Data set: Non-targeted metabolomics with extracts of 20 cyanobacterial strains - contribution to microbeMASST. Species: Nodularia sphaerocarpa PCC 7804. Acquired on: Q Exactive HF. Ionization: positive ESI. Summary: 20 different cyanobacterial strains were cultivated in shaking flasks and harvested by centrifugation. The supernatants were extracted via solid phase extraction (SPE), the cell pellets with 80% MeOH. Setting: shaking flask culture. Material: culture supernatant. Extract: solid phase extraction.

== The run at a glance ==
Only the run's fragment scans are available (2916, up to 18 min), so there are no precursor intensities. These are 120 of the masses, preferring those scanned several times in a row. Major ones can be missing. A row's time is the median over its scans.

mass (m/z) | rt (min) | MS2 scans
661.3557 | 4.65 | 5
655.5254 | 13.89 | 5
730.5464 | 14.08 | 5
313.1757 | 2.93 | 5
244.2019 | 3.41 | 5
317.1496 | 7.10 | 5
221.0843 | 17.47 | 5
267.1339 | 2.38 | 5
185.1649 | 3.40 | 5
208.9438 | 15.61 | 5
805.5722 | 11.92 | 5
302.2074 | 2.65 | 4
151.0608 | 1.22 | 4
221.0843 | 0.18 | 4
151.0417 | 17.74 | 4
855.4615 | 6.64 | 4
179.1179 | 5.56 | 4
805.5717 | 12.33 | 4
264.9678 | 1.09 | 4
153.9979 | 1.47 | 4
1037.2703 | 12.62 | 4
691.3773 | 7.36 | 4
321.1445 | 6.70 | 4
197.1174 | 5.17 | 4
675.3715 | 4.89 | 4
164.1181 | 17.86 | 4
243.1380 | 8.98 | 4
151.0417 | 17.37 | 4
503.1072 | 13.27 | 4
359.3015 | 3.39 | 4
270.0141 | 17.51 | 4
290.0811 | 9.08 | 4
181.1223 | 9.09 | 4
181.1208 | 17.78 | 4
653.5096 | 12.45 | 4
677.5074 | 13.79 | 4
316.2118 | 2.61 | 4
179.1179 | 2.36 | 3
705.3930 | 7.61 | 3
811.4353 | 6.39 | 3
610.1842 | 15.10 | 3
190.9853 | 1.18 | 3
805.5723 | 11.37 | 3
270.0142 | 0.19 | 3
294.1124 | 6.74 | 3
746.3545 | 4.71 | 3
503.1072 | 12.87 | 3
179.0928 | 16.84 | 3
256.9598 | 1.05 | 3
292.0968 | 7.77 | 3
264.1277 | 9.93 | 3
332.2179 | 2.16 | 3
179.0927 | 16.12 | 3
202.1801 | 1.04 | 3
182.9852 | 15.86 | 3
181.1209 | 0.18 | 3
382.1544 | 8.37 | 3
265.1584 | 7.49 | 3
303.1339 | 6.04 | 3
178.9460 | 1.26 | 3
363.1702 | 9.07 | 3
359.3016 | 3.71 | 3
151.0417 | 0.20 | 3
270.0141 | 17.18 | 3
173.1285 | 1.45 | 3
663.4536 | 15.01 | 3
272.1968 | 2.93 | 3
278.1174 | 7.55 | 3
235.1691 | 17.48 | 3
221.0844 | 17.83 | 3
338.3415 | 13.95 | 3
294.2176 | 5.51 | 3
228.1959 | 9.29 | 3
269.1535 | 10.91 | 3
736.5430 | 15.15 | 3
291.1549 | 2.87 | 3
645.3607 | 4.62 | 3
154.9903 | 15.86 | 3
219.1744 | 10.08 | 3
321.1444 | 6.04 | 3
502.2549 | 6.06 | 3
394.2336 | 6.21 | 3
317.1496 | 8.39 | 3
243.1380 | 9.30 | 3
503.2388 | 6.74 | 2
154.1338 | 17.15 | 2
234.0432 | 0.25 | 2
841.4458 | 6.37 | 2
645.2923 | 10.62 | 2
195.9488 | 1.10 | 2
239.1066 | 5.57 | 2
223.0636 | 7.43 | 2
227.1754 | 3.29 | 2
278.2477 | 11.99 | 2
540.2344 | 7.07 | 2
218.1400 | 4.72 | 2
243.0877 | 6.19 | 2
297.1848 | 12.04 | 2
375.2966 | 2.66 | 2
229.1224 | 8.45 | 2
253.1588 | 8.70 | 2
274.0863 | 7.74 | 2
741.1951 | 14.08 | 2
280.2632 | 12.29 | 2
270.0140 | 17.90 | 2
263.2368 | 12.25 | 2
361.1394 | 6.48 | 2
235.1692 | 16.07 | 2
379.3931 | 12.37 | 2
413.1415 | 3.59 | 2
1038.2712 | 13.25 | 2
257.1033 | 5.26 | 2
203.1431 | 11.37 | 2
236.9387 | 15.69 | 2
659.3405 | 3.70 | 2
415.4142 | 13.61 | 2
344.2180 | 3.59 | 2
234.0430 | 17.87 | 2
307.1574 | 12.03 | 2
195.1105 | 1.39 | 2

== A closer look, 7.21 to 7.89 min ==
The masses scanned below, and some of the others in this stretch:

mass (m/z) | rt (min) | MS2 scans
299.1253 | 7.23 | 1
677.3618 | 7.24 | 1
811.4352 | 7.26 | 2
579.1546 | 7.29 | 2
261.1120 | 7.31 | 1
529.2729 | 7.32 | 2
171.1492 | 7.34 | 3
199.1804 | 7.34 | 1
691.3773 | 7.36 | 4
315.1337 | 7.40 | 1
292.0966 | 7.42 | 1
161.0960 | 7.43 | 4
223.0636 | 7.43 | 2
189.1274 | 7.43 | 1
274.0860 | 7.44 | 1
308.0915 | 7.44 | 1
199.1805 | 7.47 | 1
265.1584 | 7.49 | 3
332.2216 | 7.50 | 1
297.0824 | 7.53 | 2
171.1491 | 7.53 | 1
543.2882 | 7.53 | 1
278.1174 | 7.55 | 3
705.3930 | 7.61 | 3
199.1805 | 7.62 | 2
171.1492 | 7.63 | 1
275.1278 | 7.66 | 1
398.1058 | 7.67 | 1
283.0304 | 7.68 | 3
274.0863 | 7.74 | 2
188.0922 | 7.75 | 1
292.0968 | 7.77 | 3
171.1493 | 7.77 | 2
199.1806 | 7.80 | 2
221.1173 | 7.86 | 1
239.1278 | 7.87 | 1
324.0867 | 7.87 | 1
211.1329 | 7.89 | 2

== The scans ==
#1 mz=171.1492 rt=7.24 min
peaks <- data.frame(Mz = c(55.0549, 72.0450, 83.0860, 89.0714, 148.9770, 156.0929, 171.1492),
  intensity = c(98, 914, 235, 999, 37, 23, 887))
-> Ion C9H19N2O+, likely [M+H]+ of C9H18N2O; structure open. Estimated probability 0.91.
Candidates for C9H18N2O [M+H]+, with the chance of each: 3-Cyclohexyl-1,1-dimethylurea, CN(C)C(=O)NC1CCCCC1 0.28; other 0.72

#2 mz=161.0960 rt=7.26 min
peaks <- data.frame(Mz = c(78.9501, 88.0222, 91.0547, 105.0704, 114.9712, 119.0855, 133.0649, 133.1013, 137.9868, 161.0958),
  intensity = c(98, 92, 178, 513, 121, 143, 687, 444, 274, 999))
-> Composition C11H13O+; not identified further. Estimated probability 1.00.

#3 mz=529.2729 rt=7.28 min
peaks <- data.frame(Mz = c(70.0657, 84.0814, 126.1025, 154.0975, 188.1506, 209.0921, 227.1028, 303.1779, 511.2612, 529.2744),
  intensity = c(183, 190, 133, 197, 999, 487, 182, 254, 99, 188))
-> Fragments with one fitting formula: 154.0975 C7H12N3O+, 126.1025 C6H12N3+, 84.0814 C5H10N+, 70.0657 C4H8N+. Often a marker: 84.0814 (lysine or pipecolate immonium), 70.0657 (proline immonium); isomers are possible. Formula: undetermined. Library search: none.

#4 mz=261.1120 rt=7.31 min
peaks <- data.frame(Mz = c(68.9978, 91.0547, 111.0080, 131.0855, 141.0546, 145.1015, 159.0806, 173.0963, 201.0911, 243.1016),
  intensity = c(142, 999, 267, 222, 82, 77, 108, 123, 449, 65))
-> Composition C15H17O4+; not identified further. Estimated probability 0.99.

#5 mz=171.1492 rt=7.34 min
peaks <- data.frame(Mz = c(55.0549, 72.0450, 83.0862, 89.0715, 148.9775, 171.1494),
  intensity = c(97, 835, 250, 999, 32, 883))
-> Ion C9H19N2O+, likely [M+H]+ of C9H18N2O; structure open. Estimated probability 0.91.
Candidates for C9H18N2O [M+H]+, with the chance of each: 3-Cyclohexyl-1,1-dimethylurea, CN(C)C(=O)NC1CCCCC1 0.28; other 0.72

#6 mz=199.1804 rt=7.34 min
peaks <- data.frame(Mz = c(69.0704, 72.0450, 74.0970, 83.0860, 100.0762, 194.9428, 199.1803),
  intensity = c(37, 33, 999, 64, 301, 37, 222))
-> Ion C11H23N2O+, likely [M+H]+ of C11H22N2O; structure open. Estimated probability 0.96. Class: Organic carbonic acids and derivatives.
Candidates for C11H22N2O [M+H]+, with the chance of each: 3-cyclohexyl-1,1-diethylurea, CCN(CC)C(=O)NC1CCCCC1 0.20; other 0.80

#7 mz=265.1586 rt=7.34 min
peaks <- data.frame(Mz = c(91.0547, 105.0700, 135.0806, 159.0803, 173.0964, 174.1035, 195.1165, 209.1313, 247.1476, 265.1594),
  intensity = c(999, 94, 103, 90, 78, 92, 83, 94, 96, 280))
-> Composition C19H21O+; not identified further. Estimated probability 0.99.

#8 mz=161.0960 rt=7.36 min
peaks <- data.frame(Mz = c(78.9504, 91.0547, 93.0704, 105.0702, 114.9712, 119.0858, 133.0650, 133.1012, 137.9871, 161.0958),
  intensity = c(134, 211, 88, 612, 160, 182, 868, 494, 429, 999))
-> Composition C11H13O+; not identified further. Estimated probability 1.00.

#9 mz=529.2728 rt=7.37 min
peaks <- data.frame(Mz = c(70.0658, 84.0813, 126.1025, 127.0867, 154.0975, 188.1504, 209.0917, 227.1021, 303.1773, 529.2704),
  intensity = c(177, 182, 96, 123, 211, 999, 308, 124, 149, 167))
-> Formula C21H36N8O8 ([M+H]+), rings plus double bonds: 8. No structure assigned.

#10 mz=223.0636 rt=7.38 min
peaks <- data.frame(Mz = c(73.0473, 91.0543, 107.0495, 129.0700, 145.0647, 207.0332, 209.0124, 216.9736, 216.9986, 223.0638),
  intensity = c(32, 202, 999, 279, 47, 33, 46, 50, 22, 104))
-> Fragments with one fitting formula: 129.0700 C10H9+, 107.0495 C7H7O+, 91.0543 C7H7+. Often a marker: 91.0543 (benzyl or tropylium); isomers are possible. Formula: undetermined. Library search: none.

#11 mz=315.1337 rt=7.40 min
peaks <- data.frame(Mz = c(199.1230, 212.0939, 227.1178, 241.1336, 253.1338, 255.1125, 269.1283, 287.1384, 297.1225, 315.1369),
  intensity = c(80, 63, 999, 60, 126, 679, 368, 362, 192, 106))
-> Mass differences fit CO to 287.1384, CH2O2 to 269.1283, C2H4O2 to 255.1125. [M+H]+ of C17H18N2O4; a weak lead is C=CC1=C(C)C(=O)NC1=Cc1[nH]c(C=O)c(CCC(=O)O)c1C or something close to it. Estimated probability 0.51. Class: Tetrapyrroles and derivatives.
Candidates for C17H18N2O4 [M+H]+, with the chance of each: C=CC1=C(C)C(=O)NC1=Cc1[nH]c(C=O)c(CCC(=O)O)c1C 0.29; C=CC1=C(C)C(=Cc2[nH]c(C=O)c(CCC(=O)O)c2C)NC1=O 0.23; other 0.48

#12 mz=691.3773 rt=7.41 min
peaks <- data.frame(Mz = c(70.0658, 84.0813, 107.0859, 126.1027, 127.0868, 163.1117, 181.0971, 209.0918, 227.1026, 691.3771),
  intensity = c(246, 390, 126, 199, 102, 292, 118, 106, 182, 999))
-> Fragments with one fitting formula: 163.1117 C11H15O+, 126.1027 C6H12N3+, 107.0859 C8H11+, 84.0813 C5H10N+, 70.0658 C4H8N+. Often a marker: 84.0813 (lysine or pipecolate immonium), 70.0658 (proline immonium); isomers are possible. Formula: undetermined. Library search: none.

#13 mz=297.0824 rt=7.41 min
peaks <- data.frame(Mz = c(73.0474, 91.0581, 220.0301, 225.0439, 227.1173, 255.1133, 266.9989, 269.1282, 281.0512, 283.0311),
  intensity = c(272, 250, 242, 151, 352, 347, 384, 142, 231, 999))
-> Probably not a sample metabolite as such: iron adduct ion, FeC10H25O4S+. Estimated probability 0.68.

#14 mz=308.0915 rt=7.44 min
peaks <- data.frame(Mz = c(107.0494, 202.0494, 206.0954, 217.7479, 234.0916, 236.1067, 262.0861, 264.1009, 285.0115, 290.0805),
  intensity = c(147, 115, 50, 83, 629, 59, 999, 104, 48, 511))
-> Mass differences fit H2O to 290.0805, CH2O2 to 262.0861, C2H2O3 to 234.0916. Ion C18H14NO4+, likely [M+H]+ of C18H13NO4; structure open. Estimated probability 0.73.

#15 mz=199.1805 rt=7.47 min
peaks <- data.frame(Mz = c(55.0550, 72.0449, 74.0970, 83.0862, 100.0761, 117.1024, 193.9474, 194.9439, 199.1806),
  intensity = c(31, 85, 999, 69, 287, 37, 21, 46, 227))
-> Ion C11H23N2O+, likely [M+H]+ of C11H22N2O; structure open. Estimated probability 0.96. Class: Organic carbonic acids and derivatives.
Candidates for C11H22N2O [M+H]+, with the chance of each: 3-cyclohexyl-1,1-diethylurea, CCN(CC)C(=O)NC1CCCCC1 0.20; other 0.80

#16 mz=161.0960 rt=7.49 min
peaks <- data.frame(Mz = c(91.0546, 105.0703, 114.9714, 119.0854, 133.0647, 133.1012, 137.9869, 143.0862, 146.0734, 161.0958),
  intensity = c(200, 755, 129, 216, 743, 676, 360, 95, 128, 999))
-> Composition C11H13O+; not identified further. Estimated probability 1.00.

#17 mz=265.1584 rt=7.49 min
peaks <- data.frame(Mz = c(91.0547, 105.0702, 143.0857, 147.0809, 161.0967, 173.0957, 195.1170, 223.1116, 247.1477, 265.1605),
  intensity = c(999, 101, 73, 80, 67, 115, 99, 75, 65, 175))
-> Composition C19H21O+; not identified further. Estimated probability 0.99.

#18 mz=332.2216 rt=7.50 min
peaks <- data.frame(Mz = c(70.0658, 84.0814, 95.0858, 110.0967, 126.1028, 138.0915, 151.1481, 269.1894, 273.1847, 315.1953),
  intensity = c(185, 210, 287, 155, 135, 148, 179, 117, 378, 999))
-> Tentative composition C20H30NO3+. Estimated probability 0.73.

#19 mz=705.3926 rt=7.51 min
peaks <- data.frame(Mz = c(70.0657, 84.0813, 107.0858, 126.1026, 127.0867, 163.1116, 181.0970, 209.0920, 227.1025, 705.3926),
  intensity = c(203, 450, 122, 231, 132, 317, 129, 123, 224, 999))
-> Fragments with one fitting formula: 163.1116 C11H15O+, 127.0867 C6H11N2O+, 126.1026 C6H12N3+, 84.0813 C5H10N+, 70.0657 C4H8N+. Often a marker: 84.0813 (lysine or pipecolate immonium), 70.0657 (proline immonium); isomers are possible. Tentative formulas, best first: C32H57N4O13+ 0.31. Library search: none.

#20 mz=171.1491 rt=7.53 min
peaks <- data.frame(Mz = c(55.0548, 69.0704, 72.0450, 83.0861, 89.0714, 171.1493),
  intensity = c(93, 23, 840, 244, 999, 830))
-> Ion C9H19N2O+, likely [M+H]+ of C9H18N2O; structure open. Estimated probability 0.91.
Candidates for C9H18N2O [M+H]+, with the chance of each: 3-Cyclohexyl-1,1-dimethylurea, CN(C)C(=O)NC1CCCCC1 0.28; other 0.72

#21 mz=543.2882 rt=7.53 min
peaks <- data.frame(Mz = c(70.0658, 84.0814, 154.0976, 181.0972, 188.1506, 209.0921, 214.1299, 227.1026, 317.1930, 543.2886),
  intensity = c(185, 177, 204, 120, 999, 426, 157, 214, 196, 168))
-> Fragments with one fitting formula: 154.0976 C7H12N3O+, 84.0814 C5H10N+, 70.0658 C4H8N+. Often a marker: 84.0814 (lysine or pipecolate immonium), 70.0658 (proline immonium); isomers are possible. Tentative formulas, best first: C22H39N8O8+ 0.31. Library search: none.

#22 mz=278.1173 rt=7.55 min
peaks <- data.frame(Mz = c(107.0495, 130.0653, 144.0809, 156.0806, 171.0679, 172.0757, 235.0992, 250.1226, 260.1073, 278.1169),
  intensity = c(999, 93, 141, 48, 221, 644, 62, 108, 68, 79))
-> Composition C18H16NO2+; not identified further. Estimated probability 1.00.

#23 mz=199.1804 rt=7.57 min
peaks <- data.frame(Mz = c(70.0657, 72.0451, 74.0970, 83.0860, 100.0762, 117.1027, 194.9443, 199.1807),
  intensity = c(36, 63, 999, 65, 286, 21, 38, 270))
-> Ion C11H23N2O+, likely [M+H]+ of C11H22N2O; structure open. Estimated probability 0.96. Class: Organic carbonic acids and derivatives.
Candidates for C11H22N2O [M+H]+, with the chance of each: 3-cyclohexyl-1,1-diethylurea, CCN(CC)C(=O)NC1CCCCC1 0.20; other 0.80

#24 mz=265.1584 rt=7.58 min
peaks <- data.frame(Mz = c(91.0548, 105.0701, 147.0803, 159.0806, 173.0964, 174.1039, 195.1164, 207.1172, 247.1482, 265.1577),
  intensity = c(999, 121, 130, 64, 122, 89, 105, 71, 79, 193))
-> Composition C19H21O+; not identified further. Estimated probability 0.99.

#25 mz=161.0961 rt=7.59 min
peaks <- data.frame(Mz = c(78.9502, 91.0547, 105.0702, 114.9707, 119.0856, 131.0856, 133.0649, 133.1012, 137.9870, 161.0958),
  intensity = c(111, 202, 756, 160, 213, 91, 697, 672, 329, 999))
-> Composition C11H13O+; not identified further. Estimated probability 1.00.

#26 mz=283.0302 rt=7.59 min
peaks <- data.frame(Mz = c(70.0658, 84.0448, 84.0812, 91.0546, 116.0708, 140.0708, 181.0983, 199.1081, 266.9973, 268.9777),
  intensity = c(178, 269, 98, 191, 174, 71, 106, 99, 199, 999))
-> Reads as inorganic or metal-containing ion. This scan alone may not settle the call. Estimated probability 0.78.

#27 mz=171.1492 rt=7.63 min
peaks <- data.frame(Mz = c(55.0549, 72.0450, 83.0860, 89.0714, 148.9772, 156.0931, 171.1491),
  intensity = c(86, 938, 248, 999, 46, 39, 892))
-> Ion C9H19N2O+, likely [M+H]+ of C9H18N2O; structure open. Estimated probability 0.90.
Candidates for C9H18N2O [M+H]+, with the chance of each: 3-Cyclohexyl-1,1-dimethylurea, CN(C)C(=O)NC1CCCCC1 0.28; other 0.72

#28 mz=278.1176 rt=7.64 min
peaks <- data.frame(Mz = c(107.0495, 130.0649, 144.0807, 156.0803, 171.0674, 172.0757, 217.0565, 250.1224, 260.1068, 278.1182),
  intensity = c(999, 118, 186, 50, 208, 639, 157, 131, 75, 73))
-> Composition C18H16NO2+; not identified further. Estimated probability 1.00.

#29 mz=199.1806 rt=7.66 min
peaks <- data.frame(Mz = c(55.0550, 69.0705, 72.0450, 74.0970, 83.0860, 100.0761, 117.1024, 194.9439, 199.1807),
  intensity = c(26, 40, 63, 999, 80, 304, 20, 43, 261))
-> Ion C11H23N2O+, likely [M+H]+ of C11H22N2O; structure open. Estimated probability 0.96. Class: Organic carbonic acids and derivatives.
Candidates for C11H22N2O [M+H]+, with the chance of each: 3-cyclohexyl-1,1-diethylurea, CCN(CC)C(=O)NC1CCCCC1 0.20; other 0.80

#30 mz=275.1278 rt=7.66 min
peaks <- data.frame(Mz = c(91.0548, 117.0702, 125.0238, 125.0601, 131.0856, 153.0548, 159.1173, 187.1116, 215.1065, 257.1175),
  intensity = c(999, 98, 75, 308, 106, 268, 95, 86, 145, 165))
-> Composition C16H19O4+; not identified further. Estimated probability 0.98.

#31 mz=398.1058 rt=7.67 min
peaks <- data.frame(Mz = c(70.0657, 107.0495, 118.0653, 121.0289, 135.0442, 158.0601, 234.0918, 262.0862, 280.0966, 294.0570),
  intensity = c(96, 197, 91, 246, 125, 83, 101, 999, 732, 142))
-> Fragments with one fitting formula: 118.0653 C8H8N+, 107.0495 C7H7O+, 70.0657 C4H8N+. Tentative formulas, best first: C21H20NO5S+ 0.86. Top candidate: [M+H]+ of C21H19NO5S. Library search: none.

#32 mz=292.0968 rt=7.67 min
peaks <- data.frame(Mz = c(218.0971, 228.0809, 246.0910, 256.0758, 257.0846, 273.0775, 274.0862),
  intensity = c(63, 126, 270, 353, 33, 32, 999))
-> Ion C18H14NO3+, likely [M+H]+ of C18H13NO3; structure open. Estimated probability 0.93.

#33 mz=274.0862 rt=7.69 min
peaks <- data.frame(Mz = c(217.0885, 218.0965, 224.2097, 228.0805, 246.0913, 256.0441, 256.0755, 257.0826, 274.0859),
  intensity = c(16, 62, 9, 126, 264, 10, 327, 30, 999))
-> Comes out with scan 32, and the two masses fit one molecule, C18H13NO3, as [M+H]+ there and [M+H-H2O]+ here. That would make the ion C18H12NO2+.

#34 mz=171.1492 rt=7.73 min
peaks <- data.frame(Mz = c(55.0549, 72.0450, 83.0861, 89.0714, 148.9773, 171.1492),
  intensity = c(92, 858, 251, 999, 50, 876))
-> Ion C9H19N2O+, likely [M+H]+ of C9H18N2O; structure open. Estimated probability 0.91.
Candidates for C9H18N2O [M+H]+, with the chance of each: 3-Cyclohexyl-1,1-dimethylurea, CN(C)C(=O)NC1CCCCC1 0.28; other 0.72

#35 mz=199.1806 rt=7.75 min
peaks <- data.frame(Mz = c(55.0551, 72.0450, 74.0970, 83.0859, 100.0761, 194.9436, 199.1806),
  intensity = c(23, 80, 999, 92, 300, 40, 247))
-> Ion C11H23N2O+, likely [M+H]+ of C11H22N2O; structure open. Estimated probability 0.96. Class: Organic carbonic acids and derivatives.
Candidates for C11H22N2O [M+H]+, with the chance of each: 3-cyclohexyl-1,1-diethylurea, CCN(CC)C(=O)NC1CCCCC1 0.20; other 0.80

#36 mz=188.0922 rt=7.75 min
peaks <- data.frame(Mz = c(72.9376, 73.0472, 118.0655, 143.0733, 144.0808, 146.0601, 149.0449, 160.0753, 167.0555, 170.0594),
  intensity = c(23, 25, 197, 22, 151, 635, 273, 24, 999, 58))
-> Reads as siloxane background ion. Estimated probability 0.95.

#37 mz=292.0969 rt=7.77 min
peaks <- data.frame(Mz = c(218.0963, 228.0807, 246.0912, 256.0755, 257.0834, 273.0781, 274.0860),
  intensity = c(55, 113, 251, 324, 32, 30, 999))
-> Ion C18H14NO3+, likely [M+H]+ of C18H13NO3; structure open. Estimated probability 0.93.

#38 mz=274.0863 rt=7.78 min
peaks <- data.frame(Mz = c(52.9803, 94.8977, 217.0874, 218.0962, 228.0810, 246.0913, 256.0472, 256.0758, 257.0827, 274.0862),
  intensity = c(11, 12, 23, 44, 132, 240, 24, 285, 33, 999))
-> Appears at about the same time as scan 32, and together they fit one molecule, C18H13NO3, as [M+H]+ there and [M+H-H2O]+ here. That would make the ion C18H12NO2+.
Candidates for C18H11NO2 [M+H]+, with the chance of each: 2-(1H-indol-3-yl)naphthalene-1,4-dione, O=C1C=C(c2c[nH]c3ccccc23)C(=O)c2ccccc21 0.12; 1-phenyl-9H-carbazole-3,4-dione, O=C1C=C(c2ccccc2)c2[nH]c3ccccc3c2C1=O 0.06; Quinoline Yellow SS, O=C1c2ccccc2C(=O)C1c1ccc2ccccc2n1 0.05; O=C1C=C(c2ccccc2)C(=O)c2c1[nH]c1ccccc21 (in silico) 0.05; other 0.72

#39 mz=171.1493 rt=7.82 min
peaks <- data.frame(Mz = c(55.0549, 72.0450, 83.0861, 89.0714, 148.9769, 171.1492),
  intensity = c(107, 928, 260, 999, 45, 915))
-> Ion C9H19N2O+, likely [M+H]+ of C9H18N2O; structure open. Estimated probability 0.91.
Candidates for C9H18N2O [M+H]+, with the chance of each: 3-Cyclohexyl-1,1-dimethylurea, CN(C)C(=O)NC1CCCCC1 0.28; other 0.72

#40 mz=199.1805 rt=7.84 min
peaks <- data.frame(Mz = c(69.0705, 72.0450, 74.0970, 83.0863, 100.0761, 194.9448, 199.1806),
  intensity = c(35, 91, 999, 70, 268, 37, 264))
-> Ion C11H23N2O+, likely [M+H]+ of C11H22N2O; structure open. Estimated probability 0.96. Class: Organic carbonic acids and derivatives.
Candidates for C11H22N2O [M+H]+, with the chance of each: 3-cyclohexyl-1,1-diethylurea, CCN(CC)C(=O)NC1CCCCC1 0.20; other 0.80

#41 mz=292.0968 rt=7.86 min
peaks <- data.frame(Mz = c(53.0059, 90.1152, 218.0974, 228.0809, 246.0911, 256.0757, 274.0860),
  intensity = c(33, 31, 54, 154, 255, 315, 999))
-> Ion C18H14NO3+, likely [M+H]+ of C18H13NO3; structure open. Estimated probability 0.93.

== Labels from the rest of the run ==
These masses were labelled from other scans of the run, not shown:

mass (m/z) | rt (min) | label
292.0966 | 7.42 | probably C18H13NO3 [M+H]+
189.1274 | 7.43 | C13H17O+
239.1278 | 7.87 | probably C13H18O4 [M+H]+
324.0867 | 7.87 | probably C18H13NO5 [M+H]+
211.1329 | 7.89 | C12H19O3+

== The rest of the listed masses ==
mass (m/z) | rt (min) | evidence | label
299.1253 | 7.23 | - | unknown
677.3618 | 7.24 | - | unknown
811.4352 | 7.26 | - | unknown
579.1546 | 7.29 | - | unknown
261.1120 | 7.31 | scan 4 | C15H17O4+
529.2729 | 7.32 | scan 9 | probably C21H36N8O8 [M+H]+
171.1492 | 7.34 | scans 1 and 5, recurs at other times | probably C9H18N2O [M+H]+ (perhaps background, or a peak's tail)
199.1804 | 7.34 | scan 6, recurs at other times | probably C11H22N2O [M+H]+ (perhaps background, or a peak's tail)
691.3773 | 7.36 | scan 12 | unknown
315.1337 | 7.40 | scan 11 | tentatively C=CC1=C(C)C(=O)NC1=Cc1[nH]c(C=O)c(CCC(=O)O)c1C or an isomer, C17H18N2O4 [M+H]+
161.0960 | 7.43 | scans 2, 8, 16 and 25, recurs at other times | C11H13O+ (perhaps background, or a peak's tail)
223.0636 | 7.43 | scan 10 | unknown
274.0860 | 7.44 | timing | probably [M+H-H2O]+ of the molecule that gives 292.0966 (C18H13NO3)
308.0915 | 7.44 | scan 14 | probably C18H13NO4 [M+H]+
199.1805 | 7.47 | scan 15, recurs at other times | probably C11H22N2O [M+H]+ (perhaps background, or a peak's tail)
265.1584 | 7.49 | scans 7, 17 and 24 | C19H21O+
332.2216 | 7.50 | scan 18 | tentatively C20H30NO3+
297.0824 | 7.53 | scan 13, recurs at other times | probably an iron adduct ion (perhaps background, or a peak's tail)
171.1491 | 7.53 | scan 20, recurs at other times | probably C9H18N2O [M+H]+ (perhaps background, or a peak's tail)
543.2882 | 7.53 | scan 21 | unknown
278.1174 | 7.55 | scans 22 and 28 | C18H16NO2+
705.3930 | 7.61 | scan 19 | unknown
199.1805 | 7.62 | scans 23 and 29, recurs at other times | probably C11H22N2O [M+H]+ (perhaps background, or a peak's tail)
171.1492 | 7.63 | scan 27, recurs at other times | probably C9H18N2O [M+H]+ (perhaps background, or a peak's tail)
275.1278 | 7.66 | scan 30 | C16H19O4+
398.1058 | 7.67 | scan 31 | unknown
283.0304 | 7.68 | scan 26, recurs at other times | probably an inorganic or metal-containing ion (perhaps background, or a peak's tail)
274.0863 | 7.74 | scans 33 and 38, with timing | probably [M+H-H2O]+ of the molecule that gives 292.0968 (C18H13NO3)
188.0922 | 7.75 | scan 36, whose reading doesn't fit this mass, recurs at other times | unknown (perhaps background, or a peak's tail)
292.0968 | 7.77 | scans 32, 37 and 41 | probably C18H13NO3 [M+H]+
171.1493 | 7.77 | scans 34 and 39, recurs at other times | probably C9H18N2O [M+H]+ (perhaps background, or a peak's tail)
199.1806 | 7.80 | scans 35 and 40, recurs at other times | probably C11H22N2O [M+H]+ (perhaps background, or a peak's tail)
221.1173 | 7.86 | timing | probably [M+H-H2O]+ of the molecule that gives 239.1278 (C13H18O4)

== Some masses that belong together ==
- At 7.42 min, 2 masses probably come from one molecule, C18H13NO3: 292.0966 [M+H]+ and 274.0860 [M+H-H2O]+.
- At 7.77 min, 2 masses probably come from one molecule, C18H13NO3: 292.0968 [M+H]+ and 274.0863 [M+H-H2O]+.
- At 7.87 min, 2 masses probably come from one molecule, C13H18O4: 239.1278 [M+H]+ and 221.1173 [M+H-H2O]+.